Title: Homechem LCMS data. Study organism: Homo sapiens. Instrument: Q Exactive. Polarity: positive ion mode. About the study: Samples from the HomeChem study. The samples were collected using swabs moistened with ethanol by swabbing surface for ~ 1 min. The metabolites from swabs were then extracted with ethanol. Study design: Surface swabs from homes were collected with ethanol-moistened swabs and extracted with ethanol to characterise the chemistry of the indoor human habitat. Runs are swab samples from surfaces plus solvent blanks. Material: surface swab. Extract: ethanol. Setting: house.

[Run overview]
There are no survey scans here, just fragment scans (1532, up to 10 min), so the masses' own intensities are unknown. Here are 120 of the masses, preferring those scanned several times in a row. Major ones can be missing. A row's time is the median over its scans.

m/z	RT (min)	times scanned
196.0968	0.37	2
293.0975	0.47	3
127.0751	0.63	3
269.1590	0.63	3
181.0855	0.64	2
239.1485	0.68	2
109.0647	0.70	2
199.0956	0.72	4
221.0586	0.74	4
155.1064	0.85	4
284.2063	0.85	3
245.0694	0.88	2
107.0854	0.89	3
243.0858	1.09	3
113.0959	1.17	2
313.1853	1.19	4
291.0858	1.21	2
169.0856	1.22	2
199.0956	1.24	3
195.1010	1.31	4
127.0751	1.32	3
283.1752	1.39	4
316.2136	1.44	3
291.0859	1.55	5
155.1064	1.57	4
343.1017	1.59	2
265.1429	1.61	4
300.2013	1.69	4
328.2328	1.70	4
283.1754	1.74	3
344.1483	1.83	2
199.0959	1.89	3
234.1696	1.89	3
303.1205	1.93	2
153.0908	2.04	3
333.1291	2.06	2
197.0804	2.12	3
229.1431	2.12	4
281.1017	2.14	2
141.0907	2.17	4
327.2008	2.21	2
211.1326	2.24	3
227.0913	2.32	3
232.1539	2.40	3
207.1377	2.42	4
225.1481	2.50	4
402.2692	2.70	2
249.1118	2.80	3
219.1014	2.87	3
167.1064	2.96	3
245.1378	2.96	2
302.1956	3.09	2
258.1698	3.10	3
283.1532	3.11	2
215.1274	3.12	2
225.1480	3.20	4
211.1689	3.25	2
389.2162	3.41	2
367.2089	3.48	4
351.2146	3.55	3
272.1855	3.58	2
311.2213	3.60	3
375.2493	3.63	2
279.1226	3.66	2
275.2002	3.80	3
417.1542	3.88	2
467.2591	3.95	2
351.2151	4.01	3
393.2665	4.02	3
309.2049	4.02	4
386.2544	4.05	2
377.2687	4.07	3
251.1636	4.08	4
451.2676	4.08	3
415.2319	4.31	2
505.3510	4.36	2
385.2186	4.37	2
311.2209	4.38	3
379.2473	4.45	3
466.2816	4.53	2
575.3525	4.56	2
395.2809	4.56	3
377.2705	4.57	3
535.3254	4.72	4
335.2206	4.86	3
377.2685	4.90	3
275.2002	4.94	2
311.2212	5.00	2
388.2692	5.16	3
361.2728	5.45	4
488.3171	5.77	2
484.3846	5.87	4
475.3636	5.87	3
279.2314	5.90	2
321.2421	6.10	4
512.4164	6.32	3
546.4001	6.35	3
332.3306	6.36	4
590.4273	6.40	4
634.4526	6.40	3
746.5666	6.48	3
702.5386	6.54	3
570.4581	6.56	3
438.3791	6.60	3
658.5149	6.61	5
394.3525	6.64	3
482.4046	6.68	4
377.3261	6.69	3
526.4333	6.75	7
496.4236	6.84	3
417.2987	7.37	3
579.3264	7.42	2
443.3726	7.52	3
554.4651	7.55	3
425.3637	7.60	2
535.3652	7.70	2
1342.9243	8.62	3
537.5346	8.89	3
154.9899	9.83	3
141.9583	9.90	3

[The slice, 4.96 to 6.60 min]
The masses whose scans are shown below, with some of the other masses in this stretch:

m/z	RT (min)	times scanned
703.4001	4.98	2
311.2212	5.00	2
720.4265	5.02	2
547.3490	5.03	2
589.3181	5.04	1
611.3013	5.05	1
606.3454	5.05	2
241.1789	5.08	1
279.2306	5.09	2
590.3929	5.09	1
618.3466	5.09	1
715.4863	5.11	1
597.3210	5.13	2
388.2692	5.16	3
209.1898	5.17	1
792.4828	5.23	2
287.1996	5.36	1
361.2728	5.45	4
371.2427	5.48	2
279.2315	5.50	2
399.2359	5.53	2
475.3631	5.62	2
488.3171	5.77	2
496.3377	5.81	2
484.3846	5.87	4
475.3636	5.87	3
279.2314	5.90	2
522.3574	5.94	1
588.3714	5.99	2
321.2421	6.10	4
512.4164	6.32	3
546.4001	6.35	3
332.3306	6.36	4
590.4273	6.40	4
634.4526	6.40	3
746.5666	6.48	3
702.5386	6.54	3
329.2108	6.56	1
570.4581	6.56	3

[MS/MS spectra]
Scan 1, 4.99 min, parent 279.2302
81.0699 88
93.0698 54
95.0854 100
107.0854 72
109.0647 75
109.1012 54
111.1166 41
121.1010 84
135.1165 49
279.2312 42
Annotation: Ion formula C18H31O2+; adduct and structure open. This scan alone may not settle the call.
Peak assignments: 279.2312 C18H31O2+ precursor; 135.1165 C10H15+; 121.1010 C9H13+; 111.1166 C8H15+; 109.1012 C8H13+; 109.0647 C7H9O+; 107.0854 C8H11+; 95.0854 C7H11+; 93.0698 C7H9+; 81.0699 C6H9+

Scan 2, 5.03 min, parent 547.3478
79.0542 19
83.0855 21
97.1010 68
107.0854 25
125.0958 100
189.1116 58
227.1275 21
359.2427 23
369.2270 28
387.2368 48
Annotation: Likely formula C28H50O10 ([M+H]+, ion C28H51O10+).
Peak assignments: 387.2368 C20H35O7+; 369.2270 C20H33O6+; 359.2427 C19H35O6+; 227.1275 C12H19O4+; 189.1116 C9H17O4+; 125.0958 C8H13O+; 107.0854 C8H11+; 97.1010 C7H13+; 83.0855 C6H11+; 79.0542 C6H7+

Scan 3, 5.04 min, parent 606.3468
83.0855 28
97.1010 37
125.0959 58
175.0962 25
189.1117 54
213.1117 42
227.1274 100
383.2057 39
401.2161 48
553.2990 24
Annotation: Best ion formula, uncertain: C29H52NO12+.
Peak assignments: 553.2990 C29H45O10+ loss of 2 H2O + NH3; 401.2161 C20H33O8+; 383.2057 C20H31O7+; 227.1274 C12H19O4+; 213.1117 C11H17O4+; 189.1117 C9H17O4+; 175.0962 C8H15O4+; 125.0959 C8H13O+; 97.1010 C7H13+; 83.0855 C6H11+

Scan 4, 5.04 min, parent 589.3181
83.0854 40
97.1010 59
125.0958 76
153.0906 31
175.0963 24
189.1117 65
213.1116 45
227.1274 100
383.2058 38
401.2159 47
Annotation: Best ion formula, uncertain: C29H49O12+.
Peak assignments: 401.2159 C20H33O8+; 383.2058 C20H31O7+; 227.1274 C12H19O4+; 213.1116 C11H17O4+; 189.1117 C9H17O4+; 175.0963 C8H15O4+; 153.0906 C9H13O2+; 125.0958 C8H13O+; 97.1010 C7H13+; 83.0854 C6H11+

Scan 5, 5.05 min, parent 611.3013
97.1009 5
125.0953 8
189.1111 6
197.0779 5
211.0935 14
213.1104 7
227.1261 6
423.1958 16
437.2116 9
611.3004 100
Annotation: Best ion formula, uncertain: C29H48NaO12+.
Peak assignments: 611.3004 C29H48NaO12+ precursor; 211.0935 C9H16NaO4+; 197.0779 C8H14NaO4+; 189.1111 C9H17O4+; 125.0953 C8H13O+; 97.1009 C7H13+

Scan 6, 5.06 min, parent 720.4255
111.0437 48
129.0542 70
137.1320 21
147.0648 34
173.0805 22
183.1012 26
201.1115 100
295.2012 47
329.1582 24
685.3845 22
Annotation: Best ion formula, uncertain: C34H62N3O13+.
Peak assignments: 329.1582 C16H25O7+; 295.2012 C16H27N2O3+; 201.1115 C10H17O4+; 183.1012 C10H15O3+; 173.0805 C8H13O4+; 147.0648 C6H11O4+; 137.1320 C10H17+; 129.0542 C6H9O3+; 111.0437 C6H7O2+

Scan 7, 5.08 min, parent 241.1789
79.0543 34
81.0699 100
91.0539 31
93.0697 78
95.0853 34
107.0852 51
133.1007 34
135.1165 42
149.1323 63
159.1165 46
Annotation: Tentatively the lipid FA 12:2;O ethyl ester (C14H24O3, [M+H]+).
Peak assignments: 159.1165 C12H15+; 149.1323 C11H17+ loss of C3H8O3; 135.1165 C10H15+; 107.0852 C8H11+; 95.0853 C7H11+; 93.0697 C7H9+; 91.0539 C7H7+; 81.0699 C6H9+; 79.0543 C6H7+

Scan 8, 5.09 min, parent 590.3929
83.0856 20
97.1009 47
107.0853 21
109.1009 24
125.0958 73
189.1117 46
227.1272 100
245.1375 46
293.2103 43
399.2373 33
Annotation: By mass alone: 125.0958 C8H13O+, 109.1009 C8H13+, 107.0853 C8H11+, 97.1009 C7H13+, 83.0856 C6H11+.

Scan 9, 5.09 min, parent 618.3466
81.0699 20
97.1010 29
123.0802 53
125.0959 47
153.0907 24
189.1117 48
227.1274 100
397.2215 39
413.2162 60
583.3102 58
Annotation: Best ion formula, uncertain: C30H52NO12+. This ion alone may not settle the call.
Peak assignments: 583.3102 C30H47O11+ loss of H2O + NH3; 413.2162 C21H33O8+; 397.2215 C21H33O7+; 227.1274 C12H19O4+; 189.1117 C9H17O4+; 153.0907 C9H13O2+; 125.0959 C8H13O+; 123.0802 C8H11O+; 97.1010 C7H13+; 81.0699 C6H9+

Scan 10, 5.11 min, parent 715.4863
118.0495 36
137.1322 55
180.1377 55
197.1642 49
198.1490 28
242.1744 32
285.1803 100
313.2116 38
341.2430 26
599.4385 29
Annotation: By mass alone: 137.1322 C10H17+, 118.0495 C4H8NO3+.

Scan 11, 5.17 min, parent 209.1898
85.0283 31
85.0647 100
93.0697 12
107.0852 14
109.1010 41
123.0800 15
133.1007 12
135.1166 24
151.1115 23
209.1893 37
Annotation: Ion formula C14H25O+; adduct and structure open. This ion alone may not settle the call.
Peak assignments: 209.1893 C14H25O+ precursor; 151.1115 C10H15O+ loss of C4H10; 135.1166 C10H15+ loss of C4H10O; 123.0800 C8H11O+ loss of C6H14; 109.1010 C8H13+; 107.0852 C8H11+; 93.0697 C7H9+; 85.0647 C5H9O+

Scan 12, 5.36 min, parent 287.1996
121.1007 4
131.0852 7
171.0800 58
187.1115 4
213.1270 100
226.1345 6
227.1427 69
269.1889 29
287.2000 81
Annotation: Ion formula C19H27O2+; adduct and structure open. Class: Prenol lipids.
Peak assignments: 287.2000 C19H27O2+ precursor; 269.1889 C19H25O+ loss of H2O; 227.1427 C16H19O+ loss of C3H8O; 213.1270 C15H17O+ loss of C4H10O; 187.1115 C13H15O+; 171.0800 C12H11O+; 131.0852 C10H11+; 121.1007 C9H13+

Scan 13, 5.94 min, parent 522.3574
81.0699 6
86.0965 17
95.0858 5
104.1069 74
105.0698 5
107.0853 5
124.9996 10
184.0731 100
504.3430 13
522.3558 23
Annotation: Ion formula C26H53NO7P+; adduct and structure open. Class: Glycerophospholipids.
Peak assignments: 522.3558 C26H53NO7P+ precursor; 504.3430 C26H51NO6P+ loss of H2O; 184.0731 C5H15NO4P+; 124.9996 C2H6O4P+; 107.0853 C8H11+; 105.0698 C8H9+; 104.1069 C5H14NO+; 95.0858 C7H11+; 86.0965 C5H12N+; 81.0699 C6H9+

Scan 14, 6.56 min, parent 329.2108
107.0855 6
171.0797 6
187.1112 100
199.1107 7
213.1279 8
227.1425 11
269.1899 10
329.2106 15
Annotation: Ion formula C21H29O3+; adduct and structure open. Class: Prenol lipids.
Peak assignments: 329.2106 C21H29O3+ precursor; 269.1899 C19H25O+ loss of C2H4O2; 227.1425 C16H19O+; 213.1279 C15H17O+; 199.1107 C14H15O+; 187.1112 C13H15O+; 171.0797 C12H11O+; 107.0855 C8H11+

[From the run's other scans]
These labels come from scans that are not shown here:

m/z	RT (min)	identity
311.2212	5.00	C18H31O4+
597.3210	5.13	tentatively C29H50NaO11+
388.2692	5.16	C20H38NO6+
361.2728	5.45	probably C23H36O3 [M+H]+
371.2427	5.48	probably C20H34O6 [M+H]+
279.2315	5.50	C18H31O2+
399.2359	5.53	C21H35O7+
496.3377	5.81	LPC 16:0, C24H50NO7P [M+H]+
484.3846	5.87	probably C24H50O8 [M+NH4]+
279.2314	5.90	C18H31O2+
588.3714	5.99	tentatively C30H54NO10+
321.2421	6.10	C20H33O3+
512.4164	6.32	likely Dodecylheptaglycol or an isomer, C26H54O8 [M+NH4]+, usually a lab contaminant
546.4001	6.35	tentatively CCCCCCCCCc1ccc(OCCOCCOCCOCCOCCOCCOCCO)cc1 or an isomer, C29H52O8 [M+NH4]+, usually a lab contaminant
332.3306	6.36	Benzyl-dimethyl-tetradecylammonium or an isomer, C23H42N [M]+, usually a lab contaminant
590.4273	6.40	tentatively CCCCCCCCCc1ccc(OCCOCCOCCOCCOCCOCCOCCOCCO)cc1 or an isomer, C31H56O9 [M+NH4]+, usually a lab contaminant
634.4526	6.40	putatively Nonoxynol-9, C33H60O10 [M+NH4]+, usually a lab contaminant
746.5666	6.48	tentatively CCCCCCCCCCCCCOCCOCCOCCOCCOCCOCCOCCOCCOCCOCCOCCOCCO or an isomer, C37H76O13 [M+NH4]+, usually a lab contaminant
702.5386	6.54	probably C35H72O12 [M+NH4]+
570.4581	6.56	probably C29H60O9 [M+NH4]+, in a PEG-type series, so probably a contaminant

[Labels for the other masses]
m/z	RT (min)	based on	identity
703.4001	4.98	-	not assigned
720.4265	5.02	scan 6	tentatively C34H62N3O13+
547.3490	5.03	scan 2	probably C28H50O10 [M+H]+
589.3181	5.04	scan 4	tentatively C29H49O12+
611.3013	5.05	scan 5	tentatively C29H48NaO12+
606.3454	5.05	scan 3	tentatively C29H52NO12+
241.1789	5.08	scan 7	tentatively FA 12:2;O ethyl ester, C14H24O3 [M+H]+
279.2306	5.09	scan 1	probably C18H31O2+
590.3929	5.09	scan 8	not assigned
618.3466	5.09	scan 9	tentatively C30H52NO12+
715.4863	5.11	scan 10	not assigned
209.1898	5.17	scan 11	probably C14H25O+
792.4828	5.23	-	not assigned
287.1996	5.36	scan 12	C19H27O2+
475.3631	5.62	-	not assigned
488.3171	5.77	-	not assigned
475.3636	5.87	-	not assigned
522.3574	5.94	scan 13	C26H53NO7P+
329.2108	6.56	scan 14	C21H29O3+